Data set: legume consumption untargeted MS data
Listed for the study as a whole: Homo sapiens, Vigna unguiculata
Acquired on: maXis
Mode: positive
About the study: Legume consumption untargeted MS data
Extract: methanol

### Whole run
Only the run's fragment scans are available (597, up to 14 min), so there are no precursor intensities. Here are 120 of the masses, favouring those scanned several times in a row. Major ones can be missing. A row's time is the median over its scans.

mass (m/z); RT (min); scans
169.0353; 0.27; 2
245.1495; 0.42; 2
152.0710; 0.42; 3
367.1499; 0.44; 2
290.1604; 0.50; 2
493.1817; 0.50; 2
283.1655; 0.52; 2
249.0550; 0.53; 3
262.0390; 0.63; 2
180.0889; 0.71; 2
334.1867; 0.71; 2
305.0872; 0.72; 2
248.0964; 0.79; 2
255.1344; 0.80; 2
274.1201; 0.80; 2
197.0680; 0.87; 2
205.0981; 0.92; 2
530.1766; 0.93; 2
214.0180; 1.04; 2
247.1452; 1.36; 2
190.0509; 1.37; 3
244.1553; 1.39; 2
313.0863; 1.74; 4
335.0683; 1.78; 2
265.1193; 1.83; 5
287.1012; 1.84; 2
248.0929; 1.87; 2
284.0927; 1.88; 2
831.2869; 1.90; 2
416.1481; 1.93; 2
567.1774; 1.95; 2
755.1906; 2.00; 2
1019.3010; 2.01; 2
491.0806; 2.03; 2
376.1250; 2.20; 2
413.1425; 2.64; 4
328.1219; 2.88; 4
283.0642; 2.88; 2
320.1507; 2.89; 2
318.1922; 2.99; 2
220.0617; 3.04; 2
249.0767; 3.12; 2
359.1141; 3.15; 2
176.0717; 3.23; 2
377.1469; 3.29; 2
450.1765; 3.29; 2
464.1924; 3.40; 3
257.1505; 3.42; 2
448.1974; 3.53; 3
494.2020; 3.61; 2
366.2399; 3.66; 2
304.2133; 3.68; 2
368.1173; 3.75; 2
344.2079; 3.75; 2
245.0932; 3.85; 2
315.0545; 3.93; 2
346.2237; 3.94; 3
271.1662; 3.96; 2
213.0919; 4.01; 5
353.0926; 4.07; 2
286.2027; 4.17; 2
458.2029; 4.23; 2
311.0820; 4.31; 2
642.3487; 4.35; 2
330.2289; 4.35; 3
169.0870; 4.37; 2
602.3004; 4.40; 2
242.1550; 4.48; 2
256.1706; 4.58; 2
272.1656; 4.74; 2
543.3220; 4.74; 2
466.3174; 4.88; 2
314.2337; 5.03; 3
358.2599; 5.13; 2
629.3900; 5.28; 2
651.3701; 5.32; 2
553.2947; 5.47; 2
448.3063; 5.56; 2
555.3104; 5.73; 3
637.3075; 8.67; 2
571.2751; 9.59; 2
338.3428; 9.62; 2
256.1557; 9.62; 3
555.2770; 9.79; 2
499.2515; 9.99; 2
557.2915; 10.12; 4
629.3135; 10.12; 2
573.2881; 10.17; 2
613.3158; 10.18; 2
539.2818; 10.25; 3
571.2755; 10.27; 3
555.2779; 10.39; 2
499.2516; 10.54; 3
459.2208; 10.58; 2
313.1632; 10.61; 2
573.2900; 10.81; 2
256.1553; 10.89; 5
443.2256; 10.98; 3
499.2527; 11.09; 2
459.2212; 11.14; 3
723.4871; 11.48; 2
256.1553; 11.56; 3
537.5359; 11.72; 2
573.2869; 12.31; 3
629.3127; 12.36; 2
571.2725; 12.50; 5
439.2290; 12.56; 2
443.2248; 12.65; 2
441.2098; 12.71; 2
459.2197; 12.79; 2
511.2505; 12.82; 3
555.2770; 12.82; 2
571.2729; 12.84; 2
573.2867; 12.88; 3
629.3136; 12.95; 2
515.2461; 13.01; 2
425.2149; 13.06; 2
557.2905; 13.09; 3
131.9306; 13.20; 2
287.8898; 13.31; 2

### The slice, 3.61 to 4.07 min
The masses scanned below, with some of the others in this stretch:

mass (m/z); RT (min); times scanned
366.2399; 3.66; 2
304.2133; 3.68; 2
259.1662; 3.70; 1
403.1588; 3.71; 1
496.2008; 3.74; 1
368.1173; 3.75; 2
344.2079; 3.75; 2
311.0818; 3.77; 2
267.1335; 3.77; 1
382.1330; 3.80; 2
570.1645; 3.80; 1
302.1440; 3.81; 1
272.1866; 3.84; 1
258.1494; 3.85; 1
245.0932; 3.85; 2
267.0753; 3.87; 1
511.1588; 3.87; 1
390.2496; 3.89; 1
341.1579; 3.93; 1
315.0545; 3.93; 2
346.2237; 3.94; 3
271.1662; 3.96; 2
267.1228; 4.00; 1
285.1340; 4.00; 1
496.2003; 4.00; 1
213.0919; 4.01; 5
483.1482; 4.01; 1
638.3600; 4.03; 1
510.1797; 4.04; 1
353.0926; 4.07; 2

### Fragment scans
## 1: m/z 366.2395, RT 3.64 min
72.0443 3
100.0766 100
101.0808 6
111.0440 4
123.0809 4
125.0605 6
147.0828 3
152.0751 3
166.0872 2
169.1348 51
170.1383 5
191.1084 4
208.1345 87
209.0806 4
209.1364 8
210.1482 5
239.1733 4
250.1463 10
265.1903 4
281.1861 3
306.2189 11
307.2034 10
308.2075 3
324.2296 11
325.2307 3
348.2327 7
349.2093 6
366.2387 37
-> Ion C19H32N3O4+, likely [M+H]+ of C19H31N3O4; structure open. (p = 0.81).
Peaks:
  100.0766 = C5H10NO+
  111.0440 = C6H7O2+
  125.0605 = C7H9O2+
  169.1348 = C9H17N2O+
  191.1084 = C12H15O2+
  208.1345 = C12H18NO2+
  250.1463 = C14H20NO3+
  306.2189 = C17H28N3O2+
  307.2034 = C17H27N2O3+
  324.2296 = C17H30N3O3+
  366.2387 = C19H32N3O4+ precursor

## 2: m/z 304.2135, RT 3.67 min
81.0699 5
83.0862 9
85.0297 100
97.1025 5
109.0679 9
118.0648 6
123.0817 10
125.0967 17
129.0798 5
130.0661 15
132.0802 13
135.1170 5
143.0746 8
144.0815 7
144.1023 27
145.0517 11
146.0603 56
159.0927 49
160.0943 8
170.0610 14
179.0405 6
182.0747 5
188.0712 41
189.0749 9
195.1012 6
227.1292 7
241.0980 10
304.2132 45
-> Level 3: CAR 8:0;O | C15H29NO5 | [M+H]+.
Peaks:
  81.0699 = C6H9+
  83.0862 = C6H11+
  85.0297 = C4H5O2+
  97.1025 = C7H13+
  125.0967 = C8H13O+
  130.0661 = C9H8N+
  135.1170 = C10H15+
  144.0815 = C10H10N+
  144.1023 = C7H14NO2+
  146.0603 = C9H8NO+
  227.1292 = C12H19O4+
  304.2132 = C15H30NO5+ precursor

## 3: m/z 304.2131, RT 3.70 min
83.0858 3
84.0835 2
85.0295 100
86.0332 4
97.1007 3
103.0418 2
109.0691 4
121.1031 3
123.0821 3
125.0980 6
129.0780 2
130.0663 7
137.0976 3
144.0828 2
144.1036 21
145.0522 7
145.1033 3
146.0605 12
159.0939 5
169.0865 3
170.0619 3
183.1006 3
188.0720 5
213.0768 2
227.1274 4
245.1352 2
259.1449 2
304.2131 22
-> acylcarnitine; CAR 8:0;O; C15H29NO5; [M+H]+.
Peaks:
  85.0295 = C4H5O2+
  130.0663 = C9H8N+
  144.1036 = C7H14NO2+
  146.0605 = C9H8NO+
  304.2131 = C15H30NO5+ precursor

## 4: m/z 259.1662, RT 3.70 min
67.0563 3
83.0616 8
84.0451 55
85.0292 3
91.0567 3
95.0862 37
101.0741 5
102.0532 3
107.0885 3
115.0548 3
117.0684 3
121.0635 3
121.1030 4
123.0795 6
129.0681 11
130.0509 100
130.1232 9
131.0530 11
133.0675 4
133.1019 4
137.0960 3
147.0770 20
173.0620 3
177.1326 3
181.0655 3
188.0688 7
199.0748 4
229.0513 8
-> Tentatively 4-methylhexanoylglutamine, CCC(C)CCC(=O)NC(CCC(N)=O)C(=O)O or a related isomer (C12H22N2O4, [M+H]+). (p = 0.52). Likely class: Carboxylic acids and derivatives.
Peaks:
  83.0616 = C4H7N2+
  84.0451 = C4H6NO+
  95.0862 = C7H11+
  130.0509 = C5H8NO3+
  130.1232 = C7H16NO+
  147.0770 = C5H11N2O3+

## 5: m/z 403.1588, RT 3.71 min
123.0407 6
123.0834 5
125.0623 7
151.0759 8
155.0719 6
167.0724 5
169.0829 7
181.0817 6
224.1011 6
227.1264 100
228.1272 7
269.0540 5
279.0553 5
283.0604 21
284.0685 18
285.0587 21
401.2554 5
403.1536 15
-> Best ion formula, uncertain: C16H28NaO10+. (p = 0.56).
Peaks:
  151.0759 = C9H11O2+
  155.0719 = C8H11O3+
  227.1264 = C10H20NaO4+
  285.0587 = C10H14NaO8+

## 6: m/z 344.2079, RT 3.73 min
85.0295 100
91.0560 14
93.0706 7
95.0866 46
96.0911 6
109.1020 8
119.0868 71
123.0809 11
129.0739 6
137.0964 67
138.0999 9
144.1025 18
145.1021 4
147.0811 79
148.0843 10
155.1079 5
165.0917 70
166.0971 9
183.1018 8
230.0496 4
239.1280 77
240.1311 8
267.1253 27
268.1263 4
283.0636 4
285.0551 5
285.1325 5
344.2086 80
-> Fragments are those of a acylcarnitine. Mass fits CAR 10:2;O2, C17H29NO6, as [M+H]+.
Peaks:
  85.0295 = C4H5O2+
  93.0706 = C7H9+
  95.0866 = C7H11+
  109.1020 = C8H13+
  119.0868 = C9H11+
  137.0964 = C9H13O+
  144.1025 = C7H14NO2+
  147.0811 = C10H11O+
  155.1079 = C9H15O2+
  165.0917 = C10H13O2+
  183.1018 = C10H15O3+
  267.1253 = C14H19O5+
  344.2086 = C17H30NO6+ precursor

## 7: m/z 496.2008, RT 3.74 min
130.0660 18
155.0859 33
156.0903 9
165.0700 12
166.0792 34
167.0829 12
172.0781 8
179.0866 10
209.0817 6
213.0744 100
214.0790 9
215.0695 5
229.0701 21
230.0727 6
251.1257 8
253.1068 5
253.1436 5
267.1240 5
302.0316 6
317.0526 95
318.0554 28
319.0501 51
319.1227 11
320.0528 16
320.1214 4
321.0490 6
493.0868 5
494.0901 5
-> Fragments with one fitting formula: 155.0859 C12H11+, 130.0660 C9H8N+. Possible markers: 130.0660 (indole methylene).

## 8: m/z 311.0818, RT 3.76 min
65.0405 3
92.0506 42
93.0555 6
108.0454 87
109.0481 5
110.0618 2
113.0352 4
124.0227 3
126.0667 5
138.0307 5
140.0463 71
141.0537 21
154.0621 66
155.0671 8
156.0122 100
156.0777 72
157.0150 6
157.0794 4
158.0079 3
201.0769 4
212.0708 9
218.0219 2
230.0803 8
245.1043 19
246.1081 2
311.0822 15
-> [M+H]+ of C12H14N4O4S: Sulfadimethoxine, COc1cc(NS(=O)(=O)c2ccc(N)cc2)nc(OC)n1, or an isomer much like it. (p = 0.95). Likely class: Benzene and substituted derivatives.
Candidates for C12H14N4O4S [M+H]+, with the chance of each:
  Sulfadimethoxine, COc1cc(NS(=O)(=O)c2ccc(N)cc2)nc(OC)n1 0.38
  sulphamoprine, COc1cc(OC)nc(NS(=O)(=O)c2ccc(N)cc2)n1 0.09
  Sulfadoxine, COc1ncnc(NS(=O)(=O)c2ccc(N)cc2)c1OC 0.05
  not listed 0.48
Peaks:
  92.0506 = C6H6N+
  108.0454 = C6H6NO+
  113.0352 = C4H5N2O2+
  126.0667 = C5H8N3O+
  138.0307 = C5H4N3O2+
  140.0463 = C5H6N3O2+
  141.0537 = C5H7N3O2+•
  154.0621 = C6H8N3O2+
  156.0122 = C6H6NO2S+
  156.0777 = C6H10N3O2+
  245.1043 = C12H13N4O2+
  311.0822 = C12H15N4O4S+ precursor

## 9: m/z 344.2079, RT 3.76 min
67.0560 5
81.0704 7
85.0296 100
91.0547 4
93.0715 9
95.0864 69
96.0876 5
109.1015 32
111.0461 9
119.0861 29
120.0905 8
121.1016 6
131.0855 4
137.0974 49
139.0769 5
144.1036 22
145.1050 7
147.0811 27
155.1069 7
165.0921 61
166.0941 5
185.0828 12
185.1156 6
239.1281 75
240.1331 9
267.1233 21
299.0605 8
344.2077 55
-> CAR 10:2;O2, C17H29NO6, [M+H]+; acylcarnitine by its class-specific fragments.
Peaks:
  81.0704 = C6H9+
  85.0296 = C4H5O2+
  91.0547 = C7H7+
  95.0864 = C7H11+
  109.1015 = C8H13+
  119.0861 = C9H11+
  121.1016 = C9H13+
  131.0855 = C10H11+
  137.0974 = C9H13O+
  139.0769 = C8H11O2+
  144.1036 = C7H14NO2+
  147.0811 = C10H11O+
  155.1069 = C9H15O2+
  165.0921 = C10H13O2+
  185.0828 = C9H13O4+
  239.1281 = C13H19O4+
  267.1233 = C14H19O5+
  344.2077 = C17H30NO6+ precursor

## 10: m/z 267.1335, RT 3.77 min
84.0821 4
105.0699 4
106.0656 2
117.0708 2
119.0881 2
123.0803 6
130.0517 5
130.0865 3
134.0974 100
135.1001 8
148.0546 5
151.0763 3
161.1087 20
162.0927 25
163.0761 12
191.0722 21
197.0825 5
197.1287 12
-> Best ion formula, uncertain: C13H19N2O4+. The call may need more than this one scan. (p = 0.72).
Candidates for C13H18N2O4 [M+H]+, with the chance of each:
  COC(=O)c1cc(NC(CC(C)C)C(=O)O)ccn1 0.12
  COC(=O)c1ccc(NC(CC(C)C)C(=O)O)cn1 (in silico) 0.11
  not listed 0.77
Peaks:
  105.0699 = C8H9+
  134.0974 = C9H12N+
  161.1087 = C10H13N2+
  162.0927 = C10H12NO+
  163.0761 = C10H11O2+
  191.0722 = C11H11O3+
  197.0825 = C10H13O4+
  197.1287 = C10H17N2O2+

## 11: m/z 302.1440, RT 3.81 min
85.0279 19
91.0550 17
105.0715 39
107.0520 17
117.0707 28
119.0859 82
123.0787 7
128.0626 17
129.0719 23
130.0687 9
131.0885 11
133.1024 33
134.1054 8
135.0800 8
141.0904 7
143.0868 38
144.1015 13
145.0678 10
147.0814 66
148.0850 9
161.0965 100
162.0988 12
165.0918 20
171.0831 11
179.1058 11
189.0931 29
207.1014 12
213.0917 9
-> Best ion formula, uncertain: C14H24NO4S+. (p = 0.50).
Peaks:
  91.0550 = C7H7+
  105.0715 = C8H9+
  117.0707 = C9H9+
  119.0859 = C9H11+
  128.0626 = C10H8+•
  133.1024 = C10H13+
  143.0868 = C11H11+
  147.0814 = C10H11O+
  161.0965 = C11H13O+
  165.0918 = C10H13O2+
  189.0931 = C12H13O2+

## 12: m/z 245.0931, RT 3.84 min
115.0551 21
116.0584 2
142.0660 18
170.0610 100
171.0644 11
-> Ion C13H13N2O3+, likely [M+H]+ of C13H12N2O3; structure open. (p = 1.00). Likely class: Carboxylic acids and derivatives.
Peaks:
  115.0551 = C9H7+
  142.0660 = C10H8N+
  170.0610 = C11H8NO+

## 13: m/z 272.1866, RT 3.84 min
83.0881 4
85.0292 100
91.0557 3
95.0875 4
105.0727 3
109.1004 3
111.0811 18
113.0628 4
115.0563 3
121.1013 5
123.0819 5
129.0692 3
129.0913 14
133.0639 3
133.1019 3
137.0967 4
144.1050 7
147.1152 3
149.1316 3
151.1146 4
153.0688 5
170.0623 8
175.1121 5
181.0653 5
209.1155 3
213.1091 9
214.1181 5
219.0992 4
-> The ion is C14H26NO4+. (p = 1.00). Likely class: Fatty Acyls.
Peaks:
  85.0292 = C4H5O2+
  111.0811 = C7H11O+
  121.1013 = C9H13+
  129.0913 = C7H13O2+
  175.1121 = C12H15O+

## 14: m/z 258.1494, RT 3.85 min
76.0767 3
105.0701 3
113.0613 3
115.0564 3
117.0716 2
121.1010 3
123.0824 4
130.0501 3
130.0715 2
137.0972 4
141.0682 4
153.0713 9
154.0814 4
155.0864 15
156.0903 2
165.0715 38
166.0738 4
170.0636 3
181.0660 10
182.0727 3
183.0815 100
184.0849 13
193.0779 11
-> The ion is C16H20NO2+. (p = 0.94). Likely class: Benzene and substituted derivatives.
Peaks:
  153.0713 = C12H9+
  155.0864 = C12H11+
  165.0715 = C13H9+
  181.0660 = C13H9O+
  183.0815 = C13H11O+

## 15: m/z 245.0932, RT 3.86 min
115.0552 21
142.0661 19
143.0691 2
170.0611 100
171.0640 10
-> Ion C13H13N2O3+, likely [M+H]+ of C13H12N2O3; structure open. (p = 1.00). Likely class: Carboxylic acids and derivatives.
Peaks:
  115.0552 = C9H7+
  142.0661 = C10H8N+
  170.0611 = C11H8NO+

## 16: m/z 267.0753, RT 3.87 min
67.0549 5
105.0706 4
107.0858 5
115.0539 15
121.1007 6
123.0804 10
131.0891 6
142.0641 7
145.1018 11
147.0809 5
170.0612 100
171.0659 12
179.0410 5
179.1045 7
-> Elutes with scan 12, and together they fit one molecule, C13H12N2O3, as [M+H]+ there and [M+Na]+ here. So this ion is probably C13H12N2NaO3+.
Candidates for C13H12N2O3 [M+Na]+, with the chance of each:
  Indolyl-3-acryloylglycine, O=C(O)CNC(=O)C=Cc1c[nH]c2ccccc12 0.48
  2-[3-(1H-indol-2-yl)prop-2-enoylamino]acetic acid, O=C(O)CNC(=O)C=Cc1cc2ccccc2[nH]1 0.16
  not listed 0.36
Peaks:
  67.0549 = C5H7+
  105.0706 = C8H9+
  142.0641 = C8H9NNa+
  147.0809 = C10H11O+
  170.0612 = C11H8NO+

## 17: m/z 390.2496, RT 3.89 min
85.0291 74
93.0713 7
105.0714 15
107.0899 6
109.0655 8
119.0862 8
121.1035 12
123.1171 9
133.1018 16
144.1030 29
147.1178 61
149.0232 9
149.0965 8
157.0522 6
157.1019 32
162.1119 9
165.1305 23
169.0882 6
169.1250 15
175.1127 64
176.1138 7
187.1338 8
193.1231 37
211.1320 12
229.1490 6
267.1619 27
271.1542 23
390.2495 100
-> Ion C19H36NO7+, likely [M+H]+ of C19H35NO7; structure open. (p = 0.95).
Peaks:
  85.0291 = C4H5O2+
  93.0713 = C7H9+
  105.0714 = C8H9+
  109.0655 = C7H9O+
  119.0862 = C9H11+
  123.1171 = C9H15+
  133.1018 = C10H13+
  144.1030 = C7H14NO2+
  147.1178 = C11H15+
  149.0965 = C10H13O+
  157.1019 = C12H13+
  175.1127 = C12H15O+
  187.1338 = C10H19O3+
  193.1231 = C12H17O2+
  390.2495 = C19H36NO7+ precursor

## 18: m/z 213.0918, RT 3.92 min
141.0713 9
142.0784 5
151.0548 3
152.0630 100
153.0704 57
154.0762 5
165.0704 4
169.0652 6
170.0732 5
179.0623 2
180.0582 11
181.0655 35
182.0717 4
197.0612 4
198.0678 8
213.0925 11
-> The ion is C14H13O2+. (p = 1.00).
Peaks:
  141.0713 = C11H9+
  152.0630 = C12H8+•
  153.0704 = C12H9+
  165.0704 = C13H9+
  169.0652 = C12H9O+
  180.0582 = C13H8O+•
  181.0655 = C13H9O+
  197.0612 = C13H9O2+
  213.0925 = C14H13O2+ precursor

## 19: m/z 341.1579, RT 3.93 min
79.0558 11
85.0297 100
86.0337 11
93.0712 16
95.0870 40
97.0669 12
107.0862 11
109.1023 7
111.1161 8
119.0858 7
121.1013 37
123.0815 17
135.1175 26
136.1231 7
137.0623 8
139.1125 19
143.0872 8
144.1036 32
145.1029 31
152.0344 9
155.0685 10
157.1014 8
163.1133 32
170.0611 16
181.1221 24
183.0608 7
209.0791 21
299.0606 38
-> Best ion formula, uncertain: C15H26NaO7+. The call may need more than this one scan. (p = 0.61).
Peaks:
  85.0297 = C4H5O2+
  93.0712 = C7H9+
  95.0870 = C7H11+
  107.0862 = C8H11+
  109.1023 = C8H13+
  119.0858 = C9H11+
  121.1013 = C9H13+
  135.1175 = C10H15+
  139.1125 = C9H15O+
  143.0872 = C11H11+
  145.1029 = C11H13+
  155.0685 = C6H12NaO3+
  157.1014 = C12H13+
  163.1133 = C11H15O+
  209.0791 = C9H14NaO4+

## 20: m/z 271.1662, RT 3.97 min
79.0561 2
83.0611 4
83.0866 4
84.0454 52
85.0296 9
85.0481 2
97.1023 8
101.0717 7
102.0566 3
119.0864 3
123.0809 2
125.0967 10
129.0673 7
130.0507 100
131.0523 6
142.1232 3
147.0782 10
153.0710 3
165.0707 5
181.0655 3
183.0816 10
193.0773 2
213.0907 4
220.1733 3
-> Ion C13H23N2O4+, likely [M+H]+ of C13H22N2O4; structure open. (p = 0.92). Likely class: Carboxylic acids and derivatives.
Peaks:
  83.0611 = C4H7N2+
  83.0866 = C6H11+
  84.0454 = C4H6NO+
  85.0296 = C4H5O2+
  97.1023 = C7H13+
  101.0717 = C4H9N2O+
  125.0967 = C8H13O+
  129.0673 = C5H9N2O2+
  130.0507 = C5H8NO3+
  147.0782 = C5H11N2O3+

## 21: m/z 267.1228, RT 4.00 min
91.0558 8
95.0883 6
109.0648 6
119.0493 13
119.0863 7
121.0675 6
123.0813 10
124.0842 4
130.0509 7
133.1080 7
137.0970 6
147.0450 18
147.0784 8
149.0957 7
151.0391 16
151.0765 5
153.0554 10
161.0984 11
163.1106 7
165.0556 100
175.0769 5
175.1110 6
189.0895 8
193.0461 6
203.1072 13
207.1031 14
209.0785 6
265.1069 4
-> Best ion formula, uncertain: C14H19O5+. (p = 0.59).
Peaks:
  91.0558 = C7H7+
  109.0648 = C7H9O+
  119.0493 = C8H7O+
  119.0863 = C9H11+
  137.0970 = C9H13O+
  147.0450 = C9H7O2+
  151.0391 = C8H7O3+
  151.0765 = C9H11O2+
  153.0554 = C8H9O3+
  165.0556 = C9H9O3+
  175.0769 = C11H11O2+
  203.1072 = C13H15O2+
  207.1031 = C12H15O3+

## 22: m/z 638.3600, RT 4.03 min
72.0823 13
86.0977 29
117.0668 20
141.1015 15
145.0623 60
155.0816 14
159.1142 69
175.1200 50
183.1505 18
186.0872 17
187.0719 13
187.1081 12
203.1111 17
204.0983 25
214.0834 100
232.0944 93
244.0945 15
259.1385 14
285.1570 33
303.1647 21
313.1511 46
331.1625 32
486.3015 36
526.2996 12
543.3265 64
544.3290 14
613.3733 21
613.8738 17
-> Fragments with one fitting formula: 159.1142 C7H15N2O2+, 117.0668 C4H9N2O2+.

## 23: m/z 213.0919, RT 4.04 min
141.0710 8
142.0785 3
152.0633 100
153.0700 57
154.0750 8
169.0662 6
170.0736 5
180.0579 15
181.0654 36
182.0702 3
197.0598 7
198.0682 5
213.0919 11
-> The ion is C14H13O2+. (p = 1.00). Likely class: Phenols.
Peaks:
  141.0710 = C11H9+
  152.0633 = C12H8+•
  153.0700 = C12H9+
  169.0662 = C12H9O+
  180.0579 = C13H8O+•
  181.0654 = C13H9O+
  213.0919 = C14H13O2+ precursor

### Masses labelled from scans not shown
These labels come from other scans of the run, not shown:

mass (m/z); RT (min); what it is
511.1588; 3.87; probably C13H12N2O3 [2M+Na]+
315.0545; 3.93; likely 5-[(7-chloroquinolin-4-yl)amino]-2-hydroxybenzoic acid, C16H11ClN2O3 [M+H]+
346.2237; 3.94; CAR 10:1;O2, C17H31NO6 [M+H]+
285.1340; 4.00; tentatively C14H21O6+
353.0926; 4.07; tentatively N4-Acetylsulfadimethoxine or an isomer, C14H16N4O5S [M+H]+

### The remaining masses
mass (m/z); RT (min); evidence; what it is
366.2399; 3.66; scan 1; probably C19H31N3O4 [M+H]+
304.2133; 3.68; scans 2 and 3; CAR 8:0;O, C15H29NO5 [M+H]+
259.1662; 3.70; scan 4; tentatively 4-methylhexanoylglutamine or an isomer, C12H22N2O4 [M+H]+
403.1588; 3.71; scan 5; tentatively C16H28NaO10+
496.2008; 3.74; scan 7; unknown
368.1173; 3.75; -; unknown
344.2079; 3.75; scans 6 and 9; CAR 10:2;O2, C17H29NO6 [M+H]+
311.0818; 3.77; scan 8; Sulfadimethoxine or an isomer, C12H14N4O4S [M+H]+, often an added standard
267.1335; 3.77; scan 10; tentatively C13H19N2O4+
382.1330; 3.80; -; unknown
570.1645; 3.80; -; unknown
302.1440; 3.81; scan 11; tentatively C14H24NO4S+
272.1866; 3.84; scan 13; C14H26NO4+
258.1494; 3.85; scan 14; C16H20NO2+
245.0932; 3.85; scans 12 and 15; probably C13H12N2O3 [M+H]+
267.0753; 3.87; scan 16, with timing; probably [M+Na]+ of the molecule that gives 245.0932 (C13H12N2O3)
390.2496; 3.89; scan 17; probably C19H35NO7 [M+H]+
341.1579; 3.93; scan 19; tentatively C15H26NaO7+
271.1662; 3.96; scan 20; probably C13H22N2O4 [M+H]+
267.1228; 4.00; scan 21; tentatively C14H19O5+
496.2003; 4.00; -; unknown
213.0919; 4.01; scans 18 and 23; C14H13O2+
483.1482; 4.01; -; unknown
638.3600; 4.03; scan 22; unknown
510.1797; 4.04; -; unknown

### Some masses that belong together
- At 3.85 min, 2 masses probably come from one molecule, C13H12N2O3: 245.0932 [M+H]+ and 267.0753 [M+Na]+.